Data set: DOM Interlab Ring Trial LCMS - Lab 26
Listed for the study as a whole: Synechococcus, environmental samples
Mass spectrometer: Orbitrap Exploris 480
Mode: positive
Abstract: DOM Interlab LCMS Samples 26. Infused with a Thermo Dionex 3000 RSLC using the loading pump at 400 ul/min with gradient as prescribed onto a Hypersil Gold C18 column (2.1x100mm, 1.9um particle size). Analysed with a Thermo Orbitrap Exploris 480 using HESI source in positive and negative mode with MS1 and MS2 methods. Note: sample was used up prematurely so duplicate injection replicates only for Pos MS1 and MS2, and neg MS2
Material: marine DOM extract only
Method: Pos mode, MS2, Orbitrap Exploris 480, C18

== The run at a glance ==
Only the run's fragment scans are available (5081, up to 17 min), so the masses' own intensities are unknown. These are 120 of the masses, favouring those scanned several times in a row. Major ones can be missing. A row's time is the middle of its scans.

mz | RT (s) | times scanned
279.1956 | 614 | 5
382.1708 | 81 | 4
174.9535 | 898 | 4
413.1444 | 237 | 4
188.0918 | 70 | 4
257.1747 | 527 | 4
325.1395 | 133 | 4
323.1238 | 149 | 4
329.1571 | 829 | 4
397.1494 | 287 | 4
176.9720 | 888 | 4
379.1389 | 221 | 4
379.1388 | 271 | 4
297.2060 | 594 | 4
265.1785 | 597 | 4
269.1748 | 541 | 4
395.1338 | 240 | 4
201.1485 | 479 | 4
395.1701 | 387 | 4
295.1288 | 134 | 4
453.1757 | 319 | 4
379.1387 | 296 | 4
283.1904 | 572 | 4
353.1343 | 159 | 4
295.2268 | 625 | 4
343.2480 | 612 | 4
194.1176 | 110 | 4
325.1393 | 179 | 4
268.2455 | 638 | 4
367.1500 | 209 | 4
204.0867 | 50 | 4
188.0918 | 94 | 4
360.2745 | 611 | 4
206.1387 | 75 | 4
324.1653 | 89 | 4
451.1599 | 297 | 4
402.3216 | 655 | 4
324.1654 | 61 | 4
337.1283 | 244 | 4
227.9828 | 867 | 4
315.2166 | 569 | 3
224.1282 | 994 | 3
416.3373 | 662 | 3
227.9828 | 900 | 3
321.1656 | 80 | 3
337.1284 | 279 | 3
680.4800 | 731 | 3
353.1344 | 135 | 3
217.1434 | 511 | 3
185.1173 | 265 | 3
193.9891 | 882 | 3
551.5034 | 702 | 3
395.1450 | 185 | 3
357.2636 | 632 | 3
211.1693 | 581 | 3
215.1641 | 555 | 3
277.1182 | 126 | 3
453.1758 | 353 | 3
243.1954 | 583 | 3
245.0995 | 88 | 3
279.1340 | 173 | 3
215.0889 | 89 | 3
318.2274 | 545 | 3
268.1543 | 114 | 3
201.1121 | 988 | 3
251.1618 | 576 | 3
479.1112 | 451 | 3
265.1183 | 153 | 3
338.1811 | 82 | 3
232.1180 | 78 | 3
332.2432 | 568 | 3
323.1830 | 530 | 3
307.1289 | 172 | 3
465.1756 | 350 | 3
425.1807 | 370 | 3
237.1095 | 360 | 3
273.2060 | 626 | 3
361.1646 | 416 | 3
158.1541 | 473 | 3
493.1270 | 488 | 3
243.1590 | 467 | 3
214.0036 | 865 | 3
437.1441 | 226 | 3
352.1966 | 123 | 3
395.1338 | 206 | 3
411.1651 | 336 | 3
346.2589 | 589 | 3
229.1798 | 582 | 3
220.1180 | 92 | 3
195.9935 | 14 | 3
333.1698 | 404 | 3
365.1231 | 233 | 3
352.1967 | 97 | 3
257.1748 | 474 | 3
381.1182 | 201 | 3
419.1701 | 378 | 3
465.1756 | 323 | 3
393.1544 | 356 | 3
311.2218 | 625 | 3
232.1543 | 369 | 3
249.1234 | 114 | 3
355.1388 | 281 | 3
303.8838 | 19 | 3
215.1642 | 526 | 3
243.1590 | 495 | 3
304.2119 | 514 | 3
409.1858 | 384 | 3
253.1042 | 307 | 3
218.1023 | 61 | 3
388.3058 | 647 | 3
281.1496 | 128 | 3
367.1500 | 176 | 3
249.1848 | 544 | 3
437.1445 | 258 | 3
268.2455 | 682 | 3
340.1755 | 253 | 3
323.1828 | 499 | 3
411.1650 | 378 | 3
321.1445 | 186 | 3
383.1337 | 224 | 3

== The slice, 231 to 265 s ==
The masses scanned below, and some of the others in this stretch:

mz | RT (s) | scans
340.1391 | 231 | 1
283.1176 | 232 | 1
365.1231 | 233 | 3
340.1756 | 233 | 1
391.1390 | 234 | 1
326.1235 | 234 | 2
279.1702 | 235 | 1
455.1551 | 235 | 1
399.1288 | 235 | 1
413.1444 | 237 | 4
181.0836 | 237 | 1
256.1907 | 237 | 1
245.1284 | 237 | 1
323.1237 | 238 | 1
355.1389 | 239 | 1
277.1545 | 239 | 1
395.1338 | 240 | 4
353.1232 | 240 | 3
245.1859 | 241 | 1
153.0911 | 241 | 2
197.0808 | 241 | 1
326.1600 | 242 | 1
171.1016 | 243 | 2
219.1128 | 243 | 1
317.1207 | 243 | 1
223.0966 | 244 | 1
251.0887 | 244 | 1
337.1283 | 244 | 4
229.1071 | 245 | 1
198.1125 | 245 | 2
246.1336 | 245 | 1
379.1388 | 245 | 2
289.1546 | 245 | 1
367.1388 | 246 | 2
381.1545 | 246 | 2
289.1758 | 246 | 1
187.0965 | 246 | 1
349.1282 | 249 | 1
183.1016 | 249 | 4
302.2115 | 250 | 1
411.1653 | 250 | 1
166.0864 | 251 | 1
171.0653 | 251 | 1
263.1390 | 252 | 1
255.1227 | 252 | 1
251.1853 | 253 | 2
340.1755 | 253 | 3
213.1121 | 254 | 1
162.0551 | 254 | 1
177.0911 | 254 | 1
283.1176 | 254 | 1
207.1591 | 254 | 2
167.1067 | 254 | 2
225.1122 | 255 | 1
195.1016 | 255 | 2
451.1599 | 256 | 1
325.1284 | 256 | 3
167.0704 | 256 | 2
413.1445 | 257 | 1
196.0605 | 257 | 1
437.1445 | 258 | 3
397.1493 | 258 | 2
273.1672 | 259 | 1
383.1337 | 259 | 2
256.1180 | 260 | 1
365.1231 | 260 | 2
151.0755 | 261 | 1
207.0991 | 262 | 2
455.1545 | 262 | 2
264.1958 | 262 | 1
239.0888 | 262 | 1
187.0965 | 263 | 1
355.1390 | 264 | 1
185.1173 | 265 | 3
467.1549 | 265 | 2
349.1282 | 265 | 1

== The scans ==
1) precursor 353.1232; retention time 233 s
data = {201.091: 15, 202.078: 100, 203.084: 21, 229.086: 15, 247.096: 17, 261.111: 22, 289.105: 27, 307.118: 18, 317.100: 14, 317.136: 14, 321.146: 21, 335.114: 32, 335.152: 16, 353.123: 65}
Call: C17H21O8+; most likely C17H20O8 as [M+H]+. No structure assigned. Estimated probability 0.95.
Annotated peaks:
- 353.123 C17H21O8+ (precursor)
- 307.118 C16H19O6+ loss of CH2O2
- 247.096 C14H15O4+
- 229.086 C14H13O3+
- 201.091 C13H13O2+
Ranked candidates for C17H20O8 [M+H]+:
- Perenniporide d, CCc1c(OC)cc2c(c1O)C(=O)CC1(OC)OC(=O)C(O)CC21O 21%
- something else 79%

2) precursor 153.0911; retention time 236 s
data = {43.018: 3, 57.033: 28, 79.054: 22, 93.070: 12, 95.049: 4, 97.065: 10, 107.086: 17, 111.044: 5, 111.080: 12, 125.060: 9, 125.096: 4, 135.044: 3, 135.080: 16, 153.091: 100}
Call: Composition C9H13O2+; not identified further. Estimated probability 1.00.
Annotated peaks:
- 153.091 C9H13O2+ (precursor)
- 135.080 C9H11O+ loss of H2O
- 125.096 C8H13O+ loss of CO
- 125.060 C7H9O2+ loss of C2H4
- 111.080 C7H11O+ loss of C2H2O
- 111.044 C6H7O2+ loss of C3H6
- 107.086 C8H11+ loss of CH2O2
- 97.065 C6H9O+ loss of C3H4O
- 95.049 C6H7O+ loss of C3H6O
- 93.070 C7H9+ loss of C2H4O2
- 79.054 C6H7+ loss of C3H6O2
- 57.033 C3H5O+ loss of C6H8O
- 43.018 C2H3O+

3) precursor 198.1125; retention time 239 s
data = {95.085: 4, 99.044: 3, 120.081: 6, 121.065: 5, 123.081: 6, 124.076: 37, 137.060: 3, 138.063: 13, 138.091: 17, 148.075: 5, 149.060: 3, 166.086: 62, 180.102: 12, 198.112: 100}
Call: Composition C10H16NO3+; not identified further. Estimated probability 1.00.
Annotated peaks:
- 198.112 C10H16NO3+ (precursor)
- 180.102 C10H14NO2+ loss of H2O
- 166.086 C9H12NO2+ loss of CH4O
- 149.060 C9H9O2+
- 148.075 C9H10NO+
- 138.091 C8H12NO+ loss of C2H4O2
- 137.060 C8H9O2+ loss of C2H7NO
- 124.076 C7H10NO+ loss of C3H6O2
- 121.065 C8H9O+ loss of C2H7NO2
- 120.081 C8H10N+ loss of C2H6O3
- 99.044 C5H7O2+ loss of C5H9NO
- 95.085 C7H11+

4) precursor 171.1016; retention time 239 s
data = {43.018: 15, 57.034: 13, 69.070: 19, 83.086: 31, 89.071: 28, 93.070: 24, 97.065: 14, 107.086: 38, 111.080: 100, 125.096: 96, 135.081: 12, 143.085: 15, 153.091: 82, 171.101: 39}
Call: C9H15O3+; most likely C9H14O3 as [M+H]+. No structure assigned. Estimated probability 0.89.
Annotated peaks:
- 171.101 C9H15O3+ (precursor)
- 153.091 C9H13O2+ loss of H2O
- 135.081 C9H11O+ loss of 2 H2O
- 125.096 C8H13O+ loss of CH2O2
- 111.080 C7H11O+ loss of C2H4O2
- 107.086 C8H11+ loss of CH2O2 + H2O
- 97.065 C6H9O+ loss of C3H6O2
- 93.070 C7H9+ loss of C2H6O3
- 83.086 C6H11+ loss of C3H4O3
- 69.070 C5H9+
- 57.034 C3H5O+
- 43.018 C2H3O+

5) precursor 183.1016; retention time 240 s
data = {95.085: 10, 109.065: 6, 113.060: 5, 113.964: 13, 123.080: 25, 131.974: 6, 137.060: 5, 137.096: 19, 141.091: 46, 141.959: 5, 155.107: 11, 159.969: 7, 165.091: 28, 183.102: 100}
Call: Composition C10H15O3+; not identified further. Estimated probability 1.00.
Annotated peaks:
- 183.102 C10H15O3+ (precursor)
- 165.091 C10H13O2+ loss of H2O
- 155.107 C9H15O2+ loss of CO
- 141.091 C8H13O2+ loss of C2H2O
- 137.096 C9H13O+ loss of CH2O2
- 137.060 C8H9O2+ loss of C2H6O
- 113.060 C6H9O2+ loss of C4H6O
- 109.065 C7H9O+ loss of C3H6O2
- 95.085 C7H11+ loss of C3H4O3

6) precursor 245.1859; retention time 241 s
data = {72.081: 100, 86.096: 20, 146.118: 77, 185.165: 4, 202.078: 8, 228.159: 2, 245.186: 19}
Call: C12H25N2O3+; most likely C12H24N2O3 as [M+H]+. No structure assigned. Estimated probability 0.99. Likely class: Carboxylic acids and derivatives.
Annotated peaks:
- 245.186 C12H25N2O3+ (precursor)
- 146.118 C7H16NO2+ loss of C5H9NO
- 86.096 C5H12N+
- 72.081 C4H10N+
Ranked candidates for C12H24N2O3 [M+H]+:
- COC(=O)C(CC(C)C)NC(=O)C(N)C(C)C 19%
- something else 81%

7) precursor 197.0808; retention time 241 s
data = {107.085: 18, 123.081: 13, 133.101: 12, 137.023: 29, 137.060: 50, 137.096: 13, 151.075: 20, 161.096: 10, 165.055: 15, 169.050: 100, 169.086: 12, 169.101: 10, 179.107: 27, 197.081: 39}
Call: Composition C10H13O4+; not identified further. Estimated probability 1.00.
Annotated peaks:
- 197.081 C10H13O4+ (precursor)
- 169.086 C9H13O3+ loss of CO
- 169.050 C8H9O4+ loss of C2H4
- 165.055 C9H9O3+ loss of CH4O
- 151.075 C9H11O2+ loss of CH2O2
- 137.060 C8H9O2+ loss of C2H4O2
- 137.023 C7H5O3+ loss of C3H8O
- 107.085 C8H11+ loss of C2H2O4

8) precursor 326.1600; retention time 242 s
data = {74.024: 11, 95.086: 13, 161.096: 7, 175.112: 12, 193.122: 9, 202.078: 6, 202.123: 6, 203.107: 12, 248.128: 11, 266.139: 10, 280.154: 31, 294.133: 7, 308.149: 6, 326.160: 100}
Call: Level 3: related to the [M+H]+ ion of 3-Pyrrolidineacetic acid, 2-carboxy-4-[(1Z,3E,5R)-5-carboxy-1-methyl-1,3-hexadien-1-yl]-, (2S,3S,4S)-, CC(=CC=CC(C)C(=O)O)C1CNC(C(=O)O)C1CC(=O)O, with +CH2 (+14.0157 Da). That gives C16H23NO6 ([M+H]+). Treat the relationship as a lead only.
Annotated peaks:
- 326.160 C16H24NO6+ (precursor)
- 308.149 C16H22NO5+ loss of H2O
- 294.133 C15H20NO5+ loss of CH4O
- 280.154 C15H22NO4+ loss of CH2O2
- 266.139 C14H20NO4+ loss of C2H4O2
- 248.128 C14H18NO3+ loss of C2H6O3
- 203.107 C13H15O2+
- 202.123 C13H16NO+
- 193.122 C12H17O2+
- 175.112 C12H15O+
- 161.096 C11H13O+
- 95.086 C7H11+

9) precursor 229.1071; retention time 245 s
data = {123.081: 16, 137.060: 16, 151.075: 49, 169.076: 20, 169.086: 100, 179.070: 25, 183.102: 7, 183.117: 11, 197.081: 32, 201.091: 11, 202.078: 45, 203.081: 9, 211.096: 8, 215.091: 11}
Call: C11H17O5+; most likely C11H16O5 as [M+H]+. No structure assigned. Estimated probability 0.94.
Annotated peaks:
- 215.091 C10H15O5+ loss of CH2
- 211.096 C11H15O4+ loss of H2O
- 197.081 C10H13O4+ loss of CH4O
- 183.102 C10H15O3+ loss of CH2O2
- 179.070 C10H11O3+
- 169.086 C9H13O3+ loss of C2H4O2
- 151.075 C9H11O2+ loss of C2H6O3
- 137.060 C8H9O2+ loss of C3H8O3

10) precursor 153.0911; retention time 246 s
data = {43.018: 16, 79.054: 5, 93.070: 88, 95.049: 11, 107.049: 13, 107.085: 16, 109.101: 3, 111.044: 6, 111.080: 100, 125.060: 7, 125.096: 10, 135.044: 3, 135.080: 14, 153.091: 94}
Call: Composition C9H13O2+; not identified further. Estimated probability 1.00.
Annotated peaks:
- 153.091 C9H13O2+ (precursor)
- 135.080 C9H11O+ loss of H2O
- 125.096 C8H13O+ loss of CO
- 125.060 C7H9O2+ loss of C2H4
- 111.080 C7H11O+ loss of C2H2O
- 111.044 C6H7O2+ loss of C3H6
- 107.085 C8H11+ loss of CH2O2
- 107.049 C7H7O+ loss of C2H6O
- 95.049 C6H7O+ loss of C3H6O
- 93.070 C7H9+ loss of C2H4O2
- 79.054 C6H7+ loss of C3H6O2
- 43.018 C2H3O+

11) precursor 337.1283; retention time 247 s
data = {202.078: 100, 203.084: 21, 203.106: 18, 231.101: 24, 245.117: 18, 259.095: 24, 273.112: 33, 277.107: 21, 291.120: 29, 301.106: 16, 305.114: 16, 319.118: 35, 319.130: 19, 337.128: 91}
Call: Composition C17H21O7+; not identified further. Estimated probability 0.99.
Annotated peaks:
- 337.128 C17H21O7+ (precursor)
- 319.118 C17H19O6+ loss of H2O
- 277.107 C15H17O5+ loss of C2H4O2
- 273.112 C16H17O4+ loss of CH2O2 + H2O
- 245.117 C15H17O3+ loss of C2H4O4
- 231.101 C14H15O3+
- 203.106 C13H15O2+

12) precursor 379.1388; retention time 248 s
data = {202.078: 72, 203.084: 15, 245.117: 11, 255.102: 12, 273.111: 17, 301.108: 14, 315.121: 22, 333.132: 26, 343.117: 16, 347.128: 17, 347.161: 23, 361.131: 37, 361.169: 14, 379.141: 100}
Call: Losses from the precursor: 2 H2O to 343.117.

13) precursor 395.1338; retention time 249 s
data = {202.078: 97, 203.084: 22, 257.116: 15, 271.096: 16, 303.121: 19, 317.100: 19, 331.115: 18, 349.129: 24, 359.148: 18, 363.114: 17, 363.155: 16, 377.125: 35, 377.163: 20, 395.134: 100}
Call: C19H23O9+; most likely C19H22O9 as [M+H]+. No structure assigned. Estimated probability 0.85.
Annotated peaks:
- 395.134 C19H23O9+ (precursor)
- 349.129 C18H21O7+ loss of CH2O2
- 271.096 C16H15O4+

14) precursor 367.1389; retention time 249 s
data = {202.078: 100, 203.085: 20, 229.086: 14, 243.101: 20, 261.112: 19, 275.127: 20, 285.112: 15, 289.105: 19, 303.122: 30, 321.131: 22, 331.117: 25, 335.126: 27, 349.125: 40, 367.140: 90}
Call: C18H23O8+; most likely C18H22O8 as [M+H]+. No structure assigned. Estimated probability 0.86.
Annotated peaks:
- 367.140 C18H23O8+ (precursor)
- 331.117 C18H19O6+ loss of 2 H2O
- 285.112 C17H17O4+
- 275.127 C16H19O4+ loss of C2H4O4
- 261.112 C15H17O4+
- 243.101 C15H15O3+
- 229.086 C14H13O3+

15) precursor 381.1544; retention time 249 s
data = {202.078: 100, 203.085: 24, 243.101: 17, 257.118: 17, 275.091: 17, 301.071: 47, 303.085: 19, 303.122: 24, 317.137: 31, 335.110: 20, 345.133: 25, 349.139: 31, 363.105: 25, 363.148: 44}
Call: C19H25O8+; most likely C19H24O8 as [M+H]+. No structure assigned. Estimated probability 0.91.
Annotated peaks:
- 345.133 C19H21O6+ loss of 2 H2O
- 303.122 C17H19O5+ loss of C2H6O3
- 301.071 C16H13O6+
- 275.091 C15H15O5+
- 257.118 C16H17O3+
- 243.101 C15H15O3+

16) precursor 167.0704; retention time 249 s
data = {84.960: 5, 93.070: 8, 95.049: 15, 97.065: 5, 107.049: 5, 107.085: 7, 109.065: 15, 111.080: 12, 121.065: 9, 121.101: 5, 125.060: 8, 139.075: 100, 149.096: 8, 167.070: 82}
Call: Composition C9H11O3+; not identified further. Estimated probability 1.00.
Annotated peaks:
- 167.070 C9H11O3+ (precursor)
- 139.075 C8H11O2+ loss of CO
- 125.060 C7H9O2+ loss of C2H2O
- 121.065 C8H9O+ loss of CH2O2
- 111.080 C7H11O+ loss of C2O2
- 109.065 C7H9O+ loss of C2H2O2
- 107.049 C7H7O+ loss of C2H4O2
- 97.065 C6H9O+ loss of C3H2O2
- 95.049 C6H7O+ loss of C3H4O2
- 93.070 C7H9+ loss of C2H2O3

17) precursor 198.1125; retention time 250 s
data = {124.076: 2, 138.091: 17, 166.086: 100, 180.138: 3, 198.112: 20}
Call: Composition C10H16NO3+; not identified further. Estimated probability 1.00.
Annotated peaks:
- 198.112 C10H16NO3+ (precursor)
- 166.086 C9H12NO2+ loss of CH4O
- 138.091 C8H12NO+ loss of C2H4O2

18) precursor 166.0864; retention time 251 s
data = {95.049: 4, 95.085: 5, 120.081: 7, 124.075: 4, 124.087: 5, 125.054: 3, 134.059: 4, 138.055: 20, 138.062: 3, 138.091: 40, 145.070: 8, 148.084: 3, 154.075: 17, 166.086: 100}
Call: C9H12NO2+; most likely C9H11NO2 as [M+H]+. No structure assigned. Estimated probability 0.96.
Annotated peaks:
- 166.086 C9H12NO2+ (precursor)
- 138.091 C8H12NO+ loss of CO
- 138.055 C7H8NO2+ loss of C2H4
- 134.059 C8H8NO+ loss of CH4O
- 124.075 C7H10NO+ loss of C2H2O
- 120.081 C8H10N+ loss of CH2O2
- 95.085 C7H11+ loss of C2HNO2
- 95.049 C6H7O+ loss of C3H5NO

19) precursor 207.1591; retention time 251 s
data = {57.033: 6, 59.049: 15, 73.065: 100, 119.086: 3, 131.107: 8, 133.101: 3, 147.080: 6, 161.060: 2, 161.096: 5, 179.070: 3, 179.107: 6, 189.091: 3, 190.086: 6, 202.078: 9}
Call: C10H23O4+; most likely C10H22O4 as [M+H]+. No structure assigned. Estimated probability 0.87. Likely class: Organooxygen compounds. A better scan would help confirm this.
Annotated peaks:
- 131.107 C7H15O2+ loss of C3H8O2
- 73.065 C4H9O+
- 59.049 C3H7O+
- 57.033 C3H5O+
Ranked candidates for C10H22O4 [M+H]+:
- COCC(C)OCC(C)OCC(C)O 18%
- 2-[2-(2-methoxypropoxy)propoxy]propan-1-ol, COC(C)COC(C)COC(C)CO 3%
- something else 79%

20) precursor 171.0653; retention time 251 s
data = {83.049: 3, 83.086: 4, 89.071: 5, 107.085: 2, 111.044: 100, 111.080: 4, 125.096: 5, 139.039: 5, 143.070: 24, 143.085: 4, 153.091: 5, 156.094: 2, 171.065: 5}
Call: Level 3: related to the [M+H-H2O]+ ion of 3,4-Dihydroxymandelic acid, O=C(O)C(O)c1ccc(O)c(O)c1, with +H4 (+4.0313 Da). Ion formula C8H11O4+. Treat the relationship as a lead only.
Annotated peaks:
- 171.065 C8H11O4+ (precursor)
- 143.070 C7H11O3+ loss of CO
- 139.039 C7H7O3+ loss of CH4O
- 111.044 C6H7O2+ loss of C2H4O2
- 83.049 C5H7O+ loss of C3H4O3

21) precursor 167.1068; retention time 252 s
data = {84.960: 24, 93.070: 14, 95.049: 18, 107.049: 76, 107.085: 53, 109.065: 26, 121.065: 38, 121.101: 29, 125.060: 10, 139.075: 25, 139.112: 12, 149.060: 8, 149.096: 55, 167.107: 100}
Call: Composition C10H15O2+; not identified further. Estimated probability 1.00.
Annotated peaks:
- 167.107 C10H15O2+ (precursor)
- 149.096 C10H13O+ loss of H2O
- 139.112 C9H15O+ loss of CO
- 139.075 C8H11O2+ loss of C2H4
- 125.060 C7H9O2+ loss of C3H6
- 121.101 C9H13+ loss of CH2O2
- 121.065 C8H9O+ loss of C2H6O
- 109.065 C7H9O+ loss of C3H6O
- 107.085 C8H11+ loss of C2H4O2
- 107.049 C7H7O+ loss of C3H8O
- 95.049 C6H7O+ loss of C4H8O
- 93.070 C7H9+ loss of C3H6O2

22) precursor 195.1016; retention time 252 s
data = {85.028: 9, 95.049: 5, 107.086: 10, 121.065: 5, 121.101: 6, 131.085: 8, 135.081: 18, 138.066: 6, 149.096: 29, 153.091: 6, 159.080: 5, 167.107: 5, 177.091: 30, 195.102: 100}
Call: Composition C11H15O3+; not identified further. Estimated probability 1.00.
Annotated peaks:
- 195.102 C11H15O3+ (precursor)
- 177.091 C11H13O2+ loss of H2O
- 167.107 C10H15O2+ loss of CO
- 159.080 C11H11O+ loss of 2 H2O
- 153.091 C9H13O2+ loss of C2H2O
- 149.096 C10H13O+ loss of CH2O2
- 135.081 C9H11O+ loss of C2H4O2
- 131.085 C10H11+ loss of CH2O2 + H2O
- 121.101 C9H13+ loss of C2H2O3
- 121.065 C8H9O+ loss of C3H6O2
- 107.086 C8H11+ loss of C3H4O3
- 95.049 C6H7O+
- 85.028 C4H5O2+

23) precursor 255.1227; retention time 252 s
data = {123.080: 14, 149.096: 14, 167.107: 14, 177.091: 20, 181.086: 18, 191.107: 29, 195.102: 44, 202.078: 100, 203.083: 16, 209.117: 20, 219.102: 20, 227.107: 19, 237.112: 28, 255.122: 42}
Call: C13H19O5+; most likely C13H18O5 as [M+H]+. No structure assigned. Estimated probability 0.84.
Annotated peaks:
- 255.122 C13H19O5+ (precursor)
- 237.112 C13H17O4+ loss of H2O
- 219.102 C13H15O3+ loss of 2 H2O
- 209.117 C12H17O3+ loss of CH2O2
- 195.102 C11H15O3+ loss of C2H4O2
- 191.107 C12H15O2+ loss of CH2O2 + H2O
- 181.086 C10H13O3+ loss of C3H6O2
- 177.091 C11H13O2+ loss of C2H6O3
- 167.107 C10H15O2+ loss of C3H4O3
- 149.096 C10H13O+

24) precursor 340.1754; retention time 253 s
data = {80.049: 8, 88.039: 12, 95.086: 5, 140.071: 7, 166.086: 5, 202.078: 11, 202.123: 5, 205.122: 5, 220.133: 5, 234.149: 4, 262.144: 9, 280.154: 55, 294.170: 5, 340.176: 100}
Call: C17H26NO6+; most likely C17H25NO6 as [M+H]+. No structure assigned. Estimated probability 0.87. Likely class: Carboxylic acids and derivatives.
Annotated peaks:
- 340.176 C17H26NO6+ (precursor)
- 294.170 C16H24NO4+ loss of CH2O2
- 280.154 C15H22NO4+ loss of C2H4O2
- 262.144 C15H20NO3+ loss of C2H6O3
- 234.149 C14H20NO2+
- 220.133 C13H18NO2+
- 205.122 C13H17O2+
- 202.123 C13H16NO+
- 166.086 C9H12NO2+
- 140.071 C7H10NO2+
- 95.086 C7H11+
- 88.039 C3H6NO2+
- 80.049 C5H6N+

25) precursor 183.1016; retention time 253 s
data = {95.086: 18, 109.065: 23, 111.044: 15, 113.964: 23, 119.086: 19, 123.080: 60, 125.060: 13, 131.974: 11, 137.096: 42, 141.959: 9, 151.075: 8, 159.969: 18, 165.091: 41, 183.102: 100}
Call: Composition C10H15O3+; not identified further. Estimated probability 1.00.
Annotated peaks:
- 183.102 C10H15O3+ (precursor)
- 165.091 C10H13O2+ loss of H2O
- 151.075 C9H11O2+ loss of CH4O
- 137.096 C9H13O+ loss of CH2O2
- 125.060 C7H9O2+ loss of C3H6O
- 119.086 C9H11+ loss of CH2O2 + H2O
- 111.044 C6H7O2+ loss of C4H8O
- 109.065 C7H9O+ loss of C3H6O2
- 95.086 C7H11+ loss of C3H4O3

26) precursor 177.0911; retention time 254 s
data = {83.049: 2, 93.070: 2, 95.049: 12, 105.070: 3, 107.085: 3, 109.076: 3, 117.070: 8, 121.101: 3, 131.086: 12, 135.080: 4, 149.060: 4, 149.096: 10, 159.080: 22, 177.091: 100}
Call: Composition C11H13O2+; not identified further. Estimated probability 1.00.
Annotated peaks:
- 177.091 C11H13O2+ (precursor)
- 159.080 C11H11O+ loss of H2O
- 149.096 C10H13O+ loss of CO
- 149.060 C9H9O2+ loss of C2H4
- 135.080 C9H11O+ loss of C2H2O
- 131.086 C10H11+ loss of CH2O2
- 121.101 C9H13+ loss of C2O2
- 117.070 C9H9+ loss of C2H4O2
- 107.085 C8H11+ loss of C3H2O2
- 105.070 C8H9+ loss of C3H4O2
- 95.049 C6H7O+ loss of C5H6O
- 93.070 C7H9+ loss of C4H4O2
- 83.049 C5H7O+ loss of C6H6O

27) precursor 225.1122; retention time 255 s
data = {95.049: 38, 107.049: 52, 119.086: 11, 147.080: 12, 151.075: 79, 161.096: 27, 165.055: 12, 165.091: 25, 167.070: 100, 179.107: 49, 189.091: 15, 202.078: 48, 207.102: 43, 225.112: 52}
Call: Composition C12H17O4+; not identified further. Estimated probability 1.00.
Annotated peaks:
- 225.112 C12H17O4+ (precursor)
- 207.102 C12H15O3+ loss of H2O
- 189.091 C12H13O2+ loss of 2 H2O
- 179.107 C11H15O2+ loss of CH2O2
- 167.070 C9H11O3+ loss of C3H6O
- 165.091 C10H13O2+ loss of C2H4O2
- 165.055 C9H9O3+ loss of C3H8O
- 161.096 C11H13O+ loss of CH2O2 + H2O
- 151.075 C9H11O2+ loss of C3H6O2
- 147.080 C10H11O+ loss of C2H6O3
- 119.086 C9H11+
- 107.049 C7H7O+
- 95.049 C6H7O+

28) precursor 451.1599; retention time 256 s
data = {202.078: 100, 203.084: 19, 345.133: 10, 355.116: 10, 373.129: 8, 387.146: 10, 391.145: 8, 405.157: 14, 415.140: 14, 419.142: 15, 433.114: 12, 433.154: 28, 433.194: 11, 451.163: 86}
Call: Not annotated.

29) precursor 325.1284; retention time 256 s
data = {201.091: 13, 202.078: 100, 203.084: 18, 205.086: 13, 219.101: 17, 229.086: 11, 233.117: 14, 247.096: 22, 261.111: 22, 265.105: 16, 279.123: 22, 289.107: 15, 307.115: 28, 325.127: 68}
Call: C16H21O7+; most likely C16H20O7 as [M+H]+. No structure assigned.

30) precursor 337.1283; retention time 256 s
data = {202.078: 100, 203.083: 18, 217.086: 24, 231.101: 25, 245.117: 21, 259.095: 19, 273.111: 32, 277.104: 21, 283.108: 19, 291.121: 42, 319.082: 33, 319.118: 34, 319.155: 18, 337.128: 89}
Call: Composition C17H21O7+; not identified further. Estimated probability 0.99.
Annotated peaks:
- 337.128 C17H21O7+ (precursor)
- 319.118 C17H19O6+ loss of H2O
- 273.111 C16H17O4+ loss of CH2O2 + H2O
- 245.117 C15H17O3+ loss of C2H4O4
- 231.101 C14H15O3+
- 217.086 C13H13O3+

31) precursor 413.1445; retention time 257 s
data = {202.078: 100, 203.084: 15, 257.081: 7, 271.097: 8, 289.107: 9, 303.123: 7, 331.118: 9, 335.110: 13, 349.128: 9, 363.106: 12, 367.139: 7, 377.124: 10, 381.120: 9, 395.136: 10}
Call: Ion formula probably C19H25O10+. Estimated probability 0.79.
Annotated peaks:
- 377.124 C19H21O8+ loss of 2 H2O
- 367.139 C18H23O8+ loss of CH2O2
- 349.128 C18H21O7+ loss of CH2O2 + H2O
- 331.118 C18H19O6+
- 303.123 C17H19O5+
- 289.107 C16H17O5+
- 271.097 C16H15O4+

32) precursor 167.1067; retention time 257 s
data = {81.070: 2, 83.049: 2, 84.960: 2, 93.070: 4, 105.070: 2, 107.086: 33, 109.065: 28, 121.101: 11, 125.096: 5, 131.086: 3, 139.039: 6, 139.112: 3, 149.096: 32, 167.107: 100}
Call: Composition C10H15O2+; not identified further. Estimated probability 1.00.
Annotated peaks:
- 167.107 C10H15O2+ (precursor)
- 149.096 C10H13O+ loss of H2O
- 139.112 C9H15O+ loss of CO
- 131.086 C10H11+ loss of 2 H2O
- 125.096 C8H13O+ loss of C2H2O
- 121.101 C9H13+ loss of CH2O2
- 109.065 C7H9O+ loss of C3H6O
- 107.086 C8H11+ loss of C2H4O2
- 105.070 C8H9+ loss of C2H6O2
- 93.070 C7H9+ loss of C3H6O2
- 83.049 C5H7O+ loss of C5H8O
- 81.070 C6H9+ loss of C4H6O2

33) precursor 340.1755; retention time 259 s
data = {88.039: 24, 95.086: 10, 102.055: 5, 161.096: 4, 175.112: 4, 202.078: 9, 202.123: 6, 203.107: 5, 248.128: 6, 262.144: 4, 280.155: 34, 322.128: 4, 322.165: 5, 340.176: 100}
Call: C17H26NO6+; most likely C17H25NO6 as [M+H]+. No structure assigned. Estimated probability 0.77. Likely class: Carboxylic acids and derivatives.
Annotated peaks:
- 340.176 C17H26NO6+ (precursor)
- 322.165 C17H24NO5+ loss of H2O
- 280.155 C15H22NO4+ loss of C2H4O2
- 262.144 C15H20NO3+ loss of C2H6O3
- 248.128 C14H18NO3+ loss of C3H8O3
- 203.107 C13H15O2+
- 202.123 C13H16NO+
- 175.112 C12H15O+
- 161.096 C11H13O+
- 102.055 C4H8NO2+
- 95.086 C7H11+
- 88.039 C3H6NO2+

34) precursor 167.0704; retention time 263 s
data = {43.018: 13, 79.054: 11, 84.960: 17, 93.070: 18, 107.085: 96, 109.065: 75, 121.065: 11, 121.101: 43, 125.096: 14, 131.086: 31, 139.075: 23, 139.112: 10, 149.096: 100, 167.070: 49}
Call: C9H11O3+; most likely C9H10O3 as [M+H]+. No structure assigned. Estimated probability 0.81.
Annotated peaks:
- 167.070 C9H11O3+ (precursor)
- 139.075 C8H11O2+ loss of CO
- 121.065 C8H9O+ loss of CH2O2
- 109.065 C7H9O+ loss of C2H2O2
- 93.070 C7H9+ loss of C2H2O3
- 79.054 C6H7+ loss of C3H4O3
- 43.018 C2H3O+

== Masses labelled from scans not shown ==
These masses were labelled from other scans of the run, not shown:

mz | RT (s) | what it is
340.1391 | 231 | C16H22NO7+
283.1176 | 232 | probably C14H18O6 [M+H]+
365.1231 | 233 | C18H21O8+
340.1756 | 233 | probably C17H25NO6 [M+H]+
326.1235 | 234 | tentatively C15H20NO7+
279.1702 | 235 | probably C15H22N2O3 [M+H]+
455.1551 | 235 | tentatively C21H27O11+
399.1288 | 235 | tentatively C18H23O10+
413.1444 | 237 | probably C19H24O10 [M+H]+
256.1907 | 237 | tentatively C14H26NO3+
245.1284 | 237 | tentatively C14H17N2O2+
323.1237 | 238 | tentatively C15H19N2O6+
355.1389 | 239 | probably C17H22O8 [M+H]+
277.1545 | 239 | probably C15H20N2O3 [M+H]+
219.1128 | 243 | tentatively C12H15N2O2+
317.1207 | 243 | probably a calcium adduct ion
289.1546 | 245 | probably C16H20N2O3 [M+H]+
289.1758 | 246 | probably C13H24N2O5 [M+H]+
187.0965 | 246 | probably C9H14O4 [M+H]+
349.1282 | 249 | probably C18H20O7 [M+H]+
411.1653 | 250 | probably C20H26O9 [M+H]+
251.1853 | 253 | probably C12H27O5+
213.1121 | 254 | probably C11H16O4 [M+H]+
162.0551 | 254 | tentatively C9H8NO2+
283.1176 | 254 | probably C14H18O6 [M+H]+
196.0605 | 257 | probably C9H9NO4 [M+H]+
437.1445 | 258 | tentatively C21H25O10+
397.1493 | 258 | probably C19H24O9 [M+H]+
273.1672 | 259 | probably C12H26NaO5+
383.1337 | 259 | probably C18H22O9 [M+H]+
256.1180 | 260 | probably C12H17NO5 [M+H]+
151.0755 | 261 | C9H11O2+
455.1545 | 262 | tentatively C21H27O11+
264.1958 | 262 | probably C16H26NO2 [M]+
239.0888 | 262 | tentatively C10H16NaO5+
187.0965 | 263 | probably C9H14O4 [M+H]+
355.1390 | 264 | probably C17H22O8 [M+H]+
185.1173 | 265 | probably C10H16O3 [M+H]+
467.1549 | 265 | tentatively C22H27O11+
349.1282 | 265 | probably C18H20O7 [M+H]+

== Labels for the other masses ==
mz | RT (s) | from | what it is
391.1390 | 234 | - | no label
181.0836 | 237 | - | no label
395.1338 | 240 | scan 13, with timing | probably [M+H-H2O]+ of the molecule that gives 413.1444 (C19H24O10)
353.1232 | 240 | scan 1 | probably C17H20O8 [M+H]+
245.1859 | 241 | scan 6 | probably C12H24N2O3 [M+H]+
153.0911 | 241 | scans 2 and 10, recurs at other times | C9H13O2+ (perhaps background, or a peak's tail)
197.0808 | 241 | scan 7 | C10H13O4+
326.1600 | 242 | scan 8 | probably C16H23NO6 [M+H]+
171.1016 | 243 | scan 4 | probably C9H14O3 [M+H]+
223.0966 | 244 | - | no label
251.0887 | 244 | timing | probably [M+Na]+ of the molecule that gives 229.1071 (C11H16O5)
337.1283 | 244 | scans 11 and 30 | C17H21O7+
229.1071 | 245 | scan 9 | probably C11H16O5 [M+H]+
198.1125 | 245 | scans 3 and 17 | C10H16NO3+
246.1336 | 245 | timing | probably [M+NH4]+ of the molecule that gives 229.1071 (C11H16O5)
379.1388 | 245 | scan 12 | no label
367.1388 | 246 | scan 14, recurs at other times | probably C18H22O8 [M+H]+ (perhaps background, or a peak's tail)
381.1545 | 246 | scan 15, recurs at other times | probably C19H24O8 [M+H]+ (perhaps background, or a peak's tail)
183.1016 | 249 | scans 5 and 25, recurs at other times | C10H15O3+ (perhaps background, or a peak's tail)
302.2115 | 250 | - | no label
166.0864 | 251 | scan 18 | probably C9H11NO2 [M+H]+
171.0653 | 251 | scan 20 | C8H11O4+
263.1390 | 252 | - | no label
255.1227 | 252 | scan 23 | probably C13H18O5 [M+H]+
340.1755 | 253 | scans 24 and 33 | probably C17H25NO6 [M+H]+
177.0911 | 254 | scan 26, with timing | probably [M+H-2H2O]+ of the molecule that gives 213.1121 (C11H16O4)
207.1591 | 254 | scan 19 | probably C10H22O4 [M+H]+
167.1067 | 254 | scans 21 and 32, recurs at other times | C10H15O2+ (perhaps background, or a peak's tail)
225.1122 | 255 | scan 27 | C12H17O4+
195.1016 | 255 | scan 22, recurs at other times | C11H15O3+ (perhaps background, or a peak's tail)
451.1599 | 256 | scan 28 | no label
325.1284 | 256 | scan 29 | probably C16H20O7 [M+H]+
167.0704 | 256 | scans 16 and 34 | probably C9H10O3 [M+H]+
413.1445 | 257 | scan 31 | tentatively C19H25O10+
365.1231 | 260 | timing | probably [M+H-H2O]+ of the molecule that gives 383.1337 (C18H22O9)
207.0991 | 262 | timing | probably [M+Na]+ of the molecule that gives 185.1173 (C10H16O3)

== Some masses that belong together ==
- At 237 s, 2 masses probably come from one molecule, C19H24O10: 413.1444 [M+H]+ and 395.1338 [M+H-H2O]+.
- At 245 s, 3 masses probably come from one molecule, C11H16O5: 229.1071 [M+H]+, 251.0887 [M+Na]+ and 246.1336 [M+NH4]+.
- At 254 s, 2 masses probably come from one molecule, C11H16O4: 213.1121 [M+H]+ and 177.0911 [M+H-2H2O]+.
- At 259 s, 2 masses probably come from one molecule, C18H22O9: 383.1337 [M+H]+ and 365.1231 [M+H-H2O]+.
- At 265 s, 2 masses probably come from one molecule, C10H16O3: 185.1173 [M+H]+ and 207.0991 [M+Na]+.